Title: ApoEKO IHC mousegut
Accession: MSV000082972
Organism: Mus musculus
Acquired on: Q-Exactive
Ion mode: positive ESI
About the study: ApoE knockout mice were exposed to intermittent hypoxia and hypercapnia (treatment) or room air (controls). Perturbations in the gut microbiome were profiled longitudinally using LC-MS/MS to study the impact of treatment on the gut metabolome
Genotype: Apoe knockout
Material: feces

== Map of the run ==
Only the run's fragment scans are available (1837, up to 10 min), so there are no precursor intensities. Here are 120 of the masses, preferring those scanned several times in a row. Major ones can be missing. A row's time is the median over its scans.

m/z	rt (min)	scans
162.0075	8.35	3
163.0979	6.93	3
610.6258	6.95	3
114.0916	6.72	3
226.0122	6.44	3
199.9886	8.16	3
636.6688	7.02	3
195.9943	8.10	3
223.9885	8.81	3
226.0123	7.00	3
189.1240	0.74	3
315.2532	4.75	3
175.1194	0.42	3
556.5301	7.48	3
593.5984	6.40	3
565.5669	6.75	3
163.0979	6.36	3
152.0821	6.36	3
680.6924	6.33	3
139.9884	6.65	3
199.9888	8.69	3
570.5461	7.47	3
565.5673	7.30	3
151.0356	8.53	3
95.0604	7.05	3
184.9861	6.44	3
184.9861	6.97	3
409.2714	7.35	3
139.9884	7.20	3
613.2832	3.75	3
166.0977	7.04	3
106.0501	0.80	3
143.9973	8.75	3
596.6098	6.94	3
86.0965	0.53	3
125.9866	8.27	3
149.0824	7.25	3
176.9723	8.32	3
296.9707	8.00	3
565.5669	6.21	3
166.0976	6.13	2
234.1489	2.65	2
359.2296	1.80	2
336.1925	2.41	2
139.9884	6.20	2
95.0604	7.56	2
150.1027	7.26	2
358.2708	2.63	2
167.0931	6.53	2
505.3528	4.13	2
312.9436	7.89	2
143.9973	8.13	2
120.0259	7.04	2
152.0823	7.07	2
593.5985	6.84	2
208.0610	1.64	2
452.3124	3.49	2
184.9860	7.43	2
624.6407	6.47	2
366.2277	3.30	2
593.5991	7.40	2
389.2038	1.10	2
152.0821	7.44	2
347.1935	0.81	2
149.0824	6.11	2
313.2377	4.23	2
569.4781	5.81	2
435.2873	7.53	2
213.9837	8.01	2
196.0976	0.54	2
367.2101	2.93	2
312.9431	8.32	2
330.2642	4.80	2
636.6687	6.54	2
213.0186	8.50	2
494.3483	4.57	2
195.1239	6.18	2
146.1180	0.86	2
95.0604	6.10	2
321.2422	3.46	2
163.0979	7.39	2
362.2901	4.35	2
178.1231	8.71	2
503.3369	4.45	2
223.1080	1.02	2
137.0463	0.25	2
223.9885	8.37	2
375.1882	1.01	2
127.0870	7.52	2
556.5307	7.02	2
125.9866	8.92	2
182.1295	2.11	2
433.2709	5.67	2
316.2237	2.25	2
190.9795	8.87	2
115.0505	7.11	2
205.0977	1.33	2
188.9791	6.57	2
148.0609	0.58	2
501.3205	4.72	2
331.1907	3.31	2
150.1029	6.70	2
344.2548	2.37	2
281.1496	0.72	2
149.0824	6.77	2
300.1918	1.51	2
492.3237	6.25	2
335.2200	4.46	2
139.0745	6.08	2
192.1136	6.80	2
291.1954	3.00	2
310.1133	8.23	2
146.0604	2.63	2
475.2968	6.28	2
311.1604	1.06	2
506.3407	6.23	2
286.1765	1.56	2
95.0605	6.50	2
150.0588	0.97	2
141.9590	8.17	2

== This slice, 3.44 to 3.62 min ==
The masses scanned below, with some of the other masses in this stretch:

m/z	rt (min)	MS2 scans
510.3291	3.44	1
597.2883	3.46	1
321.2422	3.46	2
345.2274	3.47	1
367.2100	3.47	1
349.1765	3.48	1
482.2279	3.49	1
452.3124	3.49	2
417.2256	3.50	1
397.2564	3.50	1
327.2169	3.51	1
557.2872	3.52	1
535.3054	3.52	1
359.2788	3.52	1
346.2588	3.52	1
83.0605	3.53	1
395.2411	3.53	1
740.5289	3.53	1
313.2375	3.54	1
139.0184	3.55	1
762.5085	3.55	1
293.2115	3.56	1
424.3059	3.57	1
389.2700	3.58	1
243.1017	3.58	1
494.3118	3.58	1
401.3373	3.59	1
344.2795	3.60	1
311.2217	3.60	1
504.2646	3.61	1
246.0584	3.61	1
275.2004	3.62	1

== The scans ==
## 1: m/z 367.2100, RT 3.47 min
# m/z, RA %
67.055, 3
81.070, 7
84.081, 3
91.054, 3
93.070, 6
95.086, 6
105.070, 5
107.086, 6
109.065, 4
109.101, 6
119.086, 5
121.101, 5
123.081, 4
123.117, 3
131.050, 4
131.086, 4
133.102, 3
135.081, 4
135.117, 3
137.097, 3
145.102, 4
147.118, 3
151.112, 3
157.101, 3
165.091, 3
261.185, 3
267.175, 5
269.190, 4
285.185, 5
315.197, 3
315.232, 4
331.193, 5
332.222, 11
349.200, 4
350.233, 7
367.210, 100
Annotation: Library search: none. Formula: undetermined. Precursor loses H2O to 349.200. Fragments with one fitting formula: 157.101 C12H13+, 151.112 C10H15O+, 147.118 C11H15+, 145.102 C11H13+, 137.097 C9H13O+, 135.117 C10H15+, 135.081 C9H11O+, 133.102 C10H13+, 131.086 C10H11+, 123.117 C9H15+, 123.081 C8H11O+, 121.101 C9H13+, 119.086 C9H11+, 109.101 C8H13+, 109.065 C7H9O+, 107.086 C8H11+, 105.070 C8H9+, 95.086 C7H11+, 93.070 C7H9+, 91.054 C7H7+, 84.081 C5H10N+, 81.070 C6H9+, 67.055 C5H7+.

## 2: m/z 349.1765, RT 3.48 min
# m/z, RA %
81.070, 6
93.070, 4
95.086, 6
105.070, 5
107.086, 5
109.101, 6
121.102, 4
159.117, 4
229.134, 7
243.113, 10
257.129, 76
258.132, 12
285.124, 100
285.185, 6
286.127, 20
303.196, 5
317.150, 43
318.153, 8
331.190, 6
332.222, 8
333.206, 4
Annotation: Likely formula C18H24N2O5 ([M+H]+, ion C18H25N2O5+). Confidence 0.87.
Peak assignments:
317.150 = C17H21N2O4+
285.124 = C16H17N2O3+
257.129 = C15H17N2O2+
243.113 = C14H15N2O2+
229.134 = C14H17N2O+
159.117 = C12H15+
121.102 = C9H13+
109.101 = C8H13+
107.086 = C8H11+
105.070 = C8H9+
95.086 = C7H11+
93.070 = C7H9+
81.070 = C6H9+

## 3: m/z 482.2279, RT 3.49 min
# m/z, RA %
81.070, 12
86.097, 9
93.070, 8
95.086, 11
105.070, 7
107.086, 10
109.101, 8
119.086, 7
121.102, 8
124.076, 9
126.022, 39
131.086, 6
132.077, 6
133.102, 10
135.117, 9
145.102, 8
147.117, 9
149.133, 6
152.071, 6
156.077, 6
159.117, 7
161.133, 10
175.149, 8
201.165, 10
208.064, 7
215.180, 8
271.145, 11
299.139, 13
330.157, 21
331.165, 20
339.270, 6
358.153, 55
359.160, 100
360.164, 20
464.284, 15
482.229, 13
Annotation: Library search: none. Formula: undetermined. Fragments with one fitting formula: 161.133 C12H17+, 159.117 C12H15+, 156.077 C6H10N3O2+, 152.071 C8H10NO2+, 149.133 C11H17+, 147.117 C11H15+, 145.102 C11H13+, 135.117 C10H15+, 133.102 C10H13+, 131.086 C10H11+, 124.076 C7H10NO+, 121.102 C9H13+, 119.086 C9H11+, 109.101 C8H13+, 107.086 C8H11+, 105.070 C8H9+, 95.086 C7H11+, 93.070 C7H9+, 86.097 C5H12N+, 81.070 C6H9+.

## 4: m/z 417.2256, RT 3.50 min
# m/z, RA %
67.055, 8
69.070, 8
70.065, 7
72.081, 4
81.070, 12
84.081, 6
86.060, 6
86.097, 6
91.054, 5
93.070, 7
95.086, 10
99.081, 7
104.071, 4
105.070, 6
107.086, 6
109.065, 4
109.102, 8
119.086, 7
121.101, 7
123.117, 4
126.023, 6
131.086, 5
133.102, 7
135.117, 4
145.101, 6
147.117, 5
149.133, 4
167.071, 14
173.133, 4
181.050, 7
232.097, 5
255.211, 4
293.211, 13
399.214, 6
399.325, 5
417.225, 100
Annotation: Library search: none. Formula: undetermined. Fragments with one fitting formula: 173.133 C13H17+, 149.133 C11H17+, 147.117 C11H15+, 145.101 C11H13+, 135.117 C10H15+, 133.102 C10H13+, 131.086 C10H11+, 123.117 C9H15+, 121.101 C9H13+, 119.086 C9H11+, 109.102 C8H13+, 109.065 C7H9O+, 107.086 C8H11+, 105.070 C8H9+, 104.071 C4H10NO2+, 99.081 C6H11O+, 95.086 C7H11+, 93.070 C7H9+, 91.054 C7H7+, 86.097 C5H12N+, 86.060 C4H8NO+, 84.081 C5H10N+, 81.070 C6H9+, 72.081 C4H10N+, 70.065 C4H8N+, 69.070 C5H9+, 67.055 C5H7+.

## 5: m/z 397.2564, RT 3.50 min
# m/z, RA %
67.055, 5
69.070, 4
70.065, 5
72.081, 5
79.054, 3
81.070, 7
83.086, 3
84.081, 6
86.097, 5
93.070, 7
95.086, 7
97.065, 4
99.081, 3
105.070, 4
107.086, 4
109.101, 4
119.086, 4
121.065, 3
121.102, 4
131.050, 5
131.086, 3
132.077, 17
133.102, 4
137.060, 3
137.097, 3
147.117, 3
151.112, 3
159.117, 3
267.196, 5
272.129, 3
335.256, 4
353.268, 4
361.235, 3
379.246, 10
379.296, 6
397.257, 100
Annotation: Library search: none. Formula: undetermined. Precursor loses H2O to 379.246, 2 H2O to 361.235, CO2 to 353.268. Fragments with one fitting formula: 159.117 C12H15+, 151.112 C10H15O+, 147.117 C11H15+, 137.097 C9H13O+, 137.060 C8H9O2+, 133.102 C10H13+, 131.086 C10H11+, 121.102 C9H13+, 121.065 C8H9O+, 119.086 C9H11+, 109.101 C8H13+, 107.086 C8H11+, 105.070 C8H9+, 99.081 C6H11O+, 97.065 C6H9O+, 95.086 C7H11+, 93.070 C7H9+, 86.097 C5H12N+, 84.081 C5H10N+, 83.086 C6H11+, 81.070 C6H9+, 79.054 C6H7+, 72.081 C4H10N+, 70.065 C4H8N+, 69.070 C5H9+, 67.055 C5H7+.

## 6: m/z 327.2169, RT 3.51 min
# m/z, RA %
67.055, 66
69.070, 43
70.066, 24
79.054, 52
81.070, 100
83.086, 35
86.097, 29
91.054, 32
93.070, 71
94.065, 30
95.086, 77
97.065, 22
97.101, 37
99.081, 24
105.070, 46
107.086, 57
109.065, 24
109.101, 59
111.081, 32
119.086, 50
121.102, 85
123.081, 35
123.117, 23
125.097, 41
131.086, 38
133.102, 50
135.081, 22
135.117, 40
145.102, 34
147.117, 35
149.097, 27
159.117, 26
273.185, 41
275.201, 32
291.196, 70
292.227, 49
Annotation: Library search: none. Formula: undetermined. Precursor loses 2 H2O to 291.196, 3 H2O to 273.185. Fragments with one fitting formula: 149.097 C10H13O+, 147.117 C11H15+, 135.117 C10H15+, 135.081 C9H11O+, 133.102 C10H13+, 125.097 C8H13O+, 123.117 C9H15+, 123.081 C8H11O+, 121.102 C9H13+, 119.086 C9H11+, 111.081 C7H11O+, 109.101 C8H13+, 109.065 C7H9O+, 107.086 C8H11+, 105.070 C8H9+, 99.081 C6H11O+, 97.101 C7H13+, 97.065 C6H9O+, 95.086 C7H11+, 94.065 C6H8N+, 93.070 C7H9+, 91.054 C7H7+, 86.097 C5H12N+, 83.086 C6H11+, 81.070 C6H9+, 79.054 C6H7+, 70.066 C4H8N+, 69.070 C5H9+, 67.055 C5H7+.

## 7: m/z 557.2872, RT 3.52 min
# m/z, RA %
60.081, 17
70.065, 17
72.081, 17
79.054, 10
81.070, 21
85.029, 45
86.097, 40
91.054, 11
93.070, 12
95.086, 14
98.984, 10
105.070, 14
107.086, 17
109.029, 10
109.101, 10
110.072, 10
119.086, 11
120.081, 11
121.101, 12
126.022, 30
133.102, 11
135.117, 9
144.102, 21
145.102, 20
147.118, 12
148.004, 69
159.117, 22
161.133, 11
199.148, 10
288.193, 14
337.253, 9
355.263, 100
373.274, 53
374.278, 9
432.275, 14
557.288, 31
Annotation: Likely formula C25H46N2O8S ([M+Na]+, ion C25H46N2NaO8S+). Another ion of the same compound would help confirm this. Confidence 0.77.
Peak assignments:
557.288 = C25H46N2NaO8S+ (precursor)
432.275 = C20H43NNaO5S+
373.274 = C24H37O3+
355.263 = C24H35O2+
199.148 = C15H19+
161.133 = C12H17+
159.117 = C12H15+
147.118 = C11H15+
145.102 = C11H13+
144.102 = C7H14NO2+
135.117 = C10H15+
133.102 = C10H13+
126.022 = C2H8NO3S+
121.101 = C9H13+
120.081 = C8H10N+
119.086 = C9H11+
109.101 = C8H13+
109.029 = C6H5O2+
107.086 = C8H11+
105.070 = C8H9+
95.086 = C7H11+
93.070 = C7H9+
91.054 = C7H7+
86.097 = C5H12N+
85.029 = C4H5O2+
81.070 = C6H9+
79.054 = C6H7+
72.081 = C4H10N+
70.065 = C4H8N+
60.081 = C3H10N+

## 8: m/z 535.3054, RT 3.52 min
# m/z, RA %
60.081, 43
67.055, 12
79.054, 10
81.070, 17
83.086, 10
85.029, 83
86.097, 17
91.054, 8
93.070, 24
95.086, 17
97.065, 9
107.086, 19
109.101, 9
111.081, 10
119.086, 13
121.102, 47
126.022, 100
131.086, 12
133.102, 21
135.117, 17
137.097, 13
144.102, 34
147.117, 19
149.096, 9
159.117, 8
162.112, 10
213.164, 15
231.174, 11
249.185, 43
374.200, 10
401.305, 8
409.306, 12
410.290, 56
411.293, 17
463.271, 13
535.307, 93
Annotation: Comes out with scan 7, and the two masses fit one molecule, C25H46N2O8S, as [M+Na]+ there and [M+H]+ here. So this ion is probably C25H47N2O8S+.
Possible structures for C25H46N2O8S [M+H]+ (probability):
C[N+](C)(C)CC(CC(=O)[O-])OC(=O)CCCCCCCC=CCCCCCC(=O)NCCS(=O)(=O)O (in silico) 18%
not listed 82%
Peak assignments:
535.307 = C25H47N2O8S+ (precursor)
410.290 = C23H40NO5+
409.306 = C23H41N2O4+
374.200 = C18H32NO5S+
249.185 = C16H25O2+
231.174 = C16H23O+
213.164 = C16H21+
162.112 = C7H16NO3+
159.117 = C12H15+
149.096 = C10H13O+
147.117 = C11H15+
144.102 = C7H14NO2+
137.097 = C9H13O+
135.117 = C10H15+
133.102 = C10H13+
131.086 = C10H11+
126.022 = C2H8NO3S+
121.102 = C9H13+
119.086 = C9H11+
111.081 = C7H11O+
109.101 = C8H13+
107.086 = C8H11+
97.065 = C6H9O+
95.086 = C7H11+
93.070 = C7H9+
91.054 = C7H7+
86.097 = C5H12N+
85.029 = C4H5O2+
83.086 = C6H11+
81.070 = C6H9+
79.054 = C6H7+
67.055 = C5H7+
60.081 = C3H10N+

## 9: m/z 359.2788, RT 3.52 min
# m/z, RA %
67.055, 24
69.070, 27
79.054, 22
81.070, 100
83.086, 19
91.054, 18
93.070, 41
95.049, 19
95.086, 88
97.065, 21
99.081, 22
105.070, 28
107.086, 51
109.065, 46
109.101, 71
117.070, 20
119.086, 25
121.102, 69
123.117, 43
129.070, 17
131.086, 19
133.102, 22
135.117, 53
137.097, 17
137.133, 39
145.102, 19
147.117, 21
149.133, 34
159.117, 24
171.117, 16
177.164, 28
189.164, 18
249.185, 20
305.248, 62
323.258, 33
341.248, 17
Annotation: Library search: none. Formula: undetermined. Precursor loses 2 H2O to 323.258, 3 H2O to 305.248. Fragments with one fitting formula: 171.117 C13H15+, 159.117 C12H15+, 149.133 C11H17+, 147.117 C11H15+, 145.102 C11H13+, 137.133 C10H17+, 137.097 C9H13O+, 135.117 C10H15+, 133.102 C10H13+, 131.086 C10H11+, 129.070 C10H9+, 123.117 C9H15+, 121.102 C9H13+, 119.086 C9H11+, 117.070 C9H9+, 109.101 C8H13+, 109.065 C7H9O+, 107.086 C8H11+, 105.070 C8H9+, 99.081 C6H11O+, 97.065 C6H9O+, 95.086 C7H11+, 95.049 C6H7O+, 93.070 C7H9+, 91.054 C7H7+, 83.086 C6H11+, 81.070 C6H9+, 79.054 C6H7+, 69.070 C5H9+, 67.055 C5H7+.

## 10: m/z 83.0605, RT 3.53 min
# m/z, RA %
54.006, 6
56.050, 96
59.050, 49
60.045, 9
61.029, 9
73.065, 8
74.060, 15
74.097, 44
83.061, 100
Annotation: [M+H]+ of C4H6N2; best candidate, uncertain: Fomepizole, Cc1cn[nH]c1.

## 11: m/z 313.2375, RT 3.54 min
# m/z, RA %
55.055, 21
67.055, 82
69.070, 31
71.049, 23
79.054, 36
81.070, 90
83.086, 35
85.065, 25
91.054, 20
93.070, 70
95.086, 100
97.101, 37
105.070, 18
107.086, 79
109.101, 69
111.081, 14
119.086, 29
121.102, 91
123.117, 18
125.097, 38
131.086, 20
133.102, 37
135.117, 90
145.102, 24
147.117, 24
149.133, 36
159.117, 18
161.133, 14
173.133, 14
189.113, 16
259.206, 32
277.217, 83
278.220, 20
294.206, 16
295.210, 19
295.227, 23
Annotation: Tentatively the lipid FA 18:1;O3 (C18H34O5, [M+H-H2O]+). Confidence 0.50.
Peak assignments:
295.227 = C18H31O3+
277.217 = C18H29O2+
259.206 = C18H27O+
189.113 = C9H17O4+
161.133 = C12H17+
159.117 = C12H15+
149.133 = C11H17+
147.117 = C11H15+
145.102 = C11H13+
135.117 = C10H15+
133.102 = C10H13+
131.086 = C10H11+
125.097 = C8H13O+
123.117 = C9H15+
121.102 = C9H13+
119.086 = C9H11+
111.081 = C7H11O+
109.101 = C8H13+
107.086 = C8H11+
105.070 = C8H9+
97.101 = C7H13+
95.086 = C7H11+
93.070 = C7H9+
91.054 = C7H7+
85.065 = C5H9O+
83.086 = C6H11+
81.070 = C6H9+
79.054 = C6H7+
71.049 = C4H7O+
69.070 = C5H9+
67.055 = C5H7+
55.055 = C4H7+

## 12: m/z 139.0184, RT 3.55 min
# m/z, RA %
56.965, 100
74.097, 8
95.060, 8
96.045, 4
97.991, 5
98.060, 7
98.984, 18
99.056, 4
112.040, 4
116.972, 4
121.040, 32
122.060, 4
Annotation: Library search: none. Formula: undetermined.

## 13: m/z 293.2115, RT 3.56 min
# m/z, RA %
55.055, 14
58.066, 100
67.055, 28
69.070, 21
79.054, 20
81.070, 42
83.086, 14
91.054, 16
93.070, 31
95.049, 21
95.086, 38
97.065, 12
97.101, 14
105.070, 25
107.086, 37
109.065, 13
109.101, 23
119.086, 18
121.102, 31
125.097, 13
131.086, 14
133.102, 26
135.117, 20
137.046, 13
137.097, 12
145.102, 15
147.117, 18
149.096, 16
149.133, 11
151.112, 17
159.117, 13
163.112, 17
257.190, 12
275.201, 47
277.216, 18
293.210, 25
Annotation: Likely formula C18H28O3 ([M+H]+, ion C18H29O3+). Confidence 0.84.
Peak assignments:
293.210 = C18H29O3+ (precursor)
275.201 = C18H27O2+
257.190 = C18H25O+
163.112 = C11H15O+
159.117 = C12H15+
151.112 = C10H15O+
149.133 = C11H17+
149.096 = C10H13O+
147.117 = C11H15+
145.102 = C11H13+
137.097 = C9H13O+
135.117 = C10H15+
133.102 = C10H13+
131.086 = C10H11+
125.097 = C8H13O+
121.102 = C9H13+
119.086 = C9H11+
109.101 = C8H13+
109.065 = C7H9O+
107.086 = C8H11+
105.070 = C8H9+
97.101 = C7H13+
97.065 = C6H9O+
95.086 = C7H11+
95.049 = C6H7O+
93.070 = C7H9+
91.054 = C7H7+
83.086 = C6H11+
81.070 = C6H9+
79.054 = C6H7+
69.070 = C5H9+
67.055 = C5H7+
55.055 = C4H7+

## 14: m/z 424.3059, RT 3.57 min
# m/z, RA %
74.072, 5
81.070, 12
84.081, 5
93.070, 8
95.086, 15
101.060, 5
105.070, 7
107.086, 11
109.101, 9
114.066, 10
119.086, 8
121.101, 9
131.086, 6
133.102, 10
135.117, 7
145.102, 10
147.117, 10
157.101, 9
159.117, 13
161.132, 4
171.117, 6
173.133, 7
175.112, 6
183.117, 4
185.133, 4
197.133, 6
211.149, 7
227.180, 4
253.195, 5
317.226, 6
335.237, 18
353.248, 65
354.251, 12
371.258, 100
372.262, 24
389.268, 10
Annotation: [M+NH4]+ of C24H38O5. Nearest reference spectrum 3-Dehydrocholic acid, CC(CCC(=O)O)C1CCC2C3C(O)CC4CC(=O)CCC4(C)C3CC(O)C12C; the fit is partial, so an isomer is as likely. Compound class: Steroids and steroid derivatives.
Peak assignments:
371.258 = C24H35O3+
353.248 = C24H33O2+
335.237 = C24H31O+
211.149 = C16H19+
197.133 = C15H17+
185.133 = C14H17+
183.117 = C14H15+
173.133 = C13H17+
171.117 = C13H15+
159.117 = C12H15+
157.101 = C12H13+
147.117 = C11H15+
145.102 = C11H13+
133.102 = C10H13+
131.086 = C10H11+
121.101 = C9H13+
119.086 = C9H11+
107.086 = C8H11+
105.070 = C8H9+
95.086 = C7H11+
93.070 = C7H9+
81.070 = C6H9+

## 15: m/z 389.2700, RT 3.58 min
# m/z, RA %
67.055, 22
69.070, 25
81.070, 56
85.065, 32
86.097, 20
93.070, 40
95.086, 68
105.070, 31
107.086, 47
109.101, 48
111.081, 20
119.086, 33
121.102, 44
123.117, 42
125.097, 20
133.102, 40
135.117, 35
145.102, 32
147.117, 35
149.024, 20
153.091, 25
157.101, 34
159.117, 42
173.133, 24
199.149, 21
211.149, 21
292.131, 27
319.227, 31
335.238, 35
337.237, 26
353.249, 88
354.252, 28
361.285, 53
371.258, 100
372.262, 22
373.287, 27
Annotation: Comes out with scan 14, and together they fit one molecule, C24H38O5, as [M+NH4]+ there and [M+H-H2O]+ here. From this scan alone: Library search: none. Formula: undetermined. Precursor loses 2 H2O to 353.249, 3 H2O to 335.238. Fragments with one fitting formula: 173.133 C13H17+, 159.117 C12H15+, 157.101 C12H13+, 147.117 C11H15+, 145.102 C11H13+, 135.117 C10H15+, 133.102 C10H13+, 125.097 C8H13O+, 123.117 C9H15+, 121.102 C9H13+, 119.086 C9H11+, 111.081 C7H11O+, 109.101 C8H13+, 107.086 C8H11+, 105.070 C8H9+, 95.086 C7H11+, 93.070 C7H9+, 86.097 C5H12N+, 85.065 C5H9O+, 81.070 C6H9+, 69.070 C5H9+, 67.055 C5H7+.

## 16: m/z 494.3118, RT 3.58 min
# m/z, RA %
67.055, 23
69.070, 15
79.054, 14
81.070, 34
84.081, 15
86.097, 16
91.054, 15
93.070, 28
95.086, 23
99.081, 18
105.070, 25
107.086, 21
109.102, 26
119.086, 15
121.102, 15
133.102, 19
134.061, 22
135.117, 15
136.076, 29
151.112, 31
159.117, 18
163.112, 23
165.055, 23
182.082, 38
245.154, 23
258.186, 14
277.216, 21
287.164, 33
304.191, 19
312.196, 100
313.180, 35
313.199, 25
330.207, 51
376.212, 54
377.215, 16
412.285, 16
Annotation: Likely formula C27H43NO7 ([M+H]+, ion C27H44NO7+). Confidence 0.81.
Peak assignments:
412.285 = C26H38NO3+
376.212 = C21H30NO5+
330.207 = C20H28NO3+
304.191 = C18H26NO3+
287.164 = C18H23O3+
277.216 = C18H29O2+
258.186 = C17H24NO+
245.154 = C16H21O2+
182.082 = C9H12NO3+
165.055 = C9H9O3+
163.112 = C11H15O+
159.117 = C12H15+
151.112 = C10H15O+
136.076 = C8H10NO+
135.117 = C10H15+
134.061 = C8H8NO+
133.102 = C10H13+
121.102 = C9H13+
119.086 = C9H11+
109.102 = C8H13+
107.086 = C8H11+
105.070 = C8H9+
99.081 = C6H11O+
95.086 = C7H11+
93.070 = C7H9+
91.054 = C7H7+
86.097 = C5H12N+
84.081 = C5H10N+
81.070 = C6H9+
79.054 = C6H7+
69.070 = C5H9+
67.055 = C5H7+

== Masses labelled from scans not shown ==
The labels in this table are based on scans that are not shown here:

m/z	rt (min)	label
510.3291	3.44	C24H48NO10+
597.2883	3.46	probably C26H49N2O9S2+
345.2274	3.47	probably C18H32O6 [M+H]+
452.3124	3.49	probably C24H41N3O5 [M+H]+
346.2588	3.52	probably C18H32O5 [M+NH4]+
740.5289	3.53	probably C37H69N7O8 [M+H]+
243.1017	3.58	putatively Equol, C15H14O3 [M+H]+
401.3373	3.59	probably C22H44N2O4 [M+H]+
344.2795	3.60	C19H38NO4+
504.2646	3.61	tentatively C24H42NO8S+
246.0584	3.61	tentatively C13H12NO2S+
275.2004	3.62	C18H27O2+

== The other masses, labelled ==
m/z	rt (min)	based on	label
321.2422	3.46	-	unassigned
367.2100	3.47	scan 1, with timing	probably [M+Na]+ of the molecule that gives 345.2274 (C18H32O6)
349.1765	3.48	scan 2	probably C18H24N2O5 [M+H]+
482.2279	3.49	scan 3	unassigned
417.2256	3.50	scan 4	unassigned
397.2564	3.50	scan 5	unassigned
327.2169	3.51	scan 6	unassigned
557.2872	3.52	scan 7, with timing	probably [M+Na]+ of the molecule that gives 535.3054 (C25H46N2O8S)
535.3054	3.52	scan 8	probably C25H46N2O8S [M+H]+
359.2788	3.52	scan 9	unassigned
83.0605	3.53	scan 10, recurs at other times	tentatively Fomepizole, C4H6N2 [M+H]+ (perhaps background, or a peak's tail)
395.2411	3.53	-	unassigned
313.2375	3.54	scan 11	tentatively FA 18:1;O3, C18H34O5 [M+H-H2O]+
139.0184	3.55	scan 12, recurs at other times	unassigned (perhaps background, or a peak's tail)
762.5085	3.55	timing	probably [M+Na]+ of the molecule that gives 740.5289 (C37H69N7O8)
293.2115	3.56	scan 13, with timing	probably [M+H-2H2O]+ of the molecule that gives 346.2588 (C18H32O5)
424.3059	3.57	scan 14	tentatively 3-Dehydrocholic acid or an isomer, C24H38O5 [M+NH4]+
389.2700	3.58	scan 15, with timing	probably [M+H-H2O]+ of the molecule that gives 424.3059 (tentatively 3-Dehydrocholic acid or an isomer)
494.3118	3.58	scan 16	probably C27H43NO7 [M+H]+
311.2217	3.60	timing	probably [M+H-H2O]+ of the molecule that gives 346.2588 (C18H32O5)

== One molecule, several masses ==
- At 3.47 min, 2 masses probably come from one molecule, C18H32O6: 345.2274 [M+H]+ and 367.2100 [M+Na]+.
- At 3.52 min, 2 masses probably come from one molecule, C25H46N2O8S: 535.3054 [M+H]+ and 557.2872 [M+Na]+.
- At 3.52 min, 3 masses probably come from one molecule, C18H32O5: 346.2588 [M+NH4]+, 311.2217 [M+H-H2O]+ and 293.2115 [M+H-2H2O]+.
- At 3.53 min, 2 masses probably come from one molecule, C37H69N7O8: 740.5289 [M+H]+ and 762.5085 [M+Na]+.
- At 3.57 min, 2 masses probably come from one molecule, tentatively 3-Dehydrocholic acid or an isomer (C24H38O5): 424.3059 [M+NH4]+ and 389.2700 [M+H-H2O]+.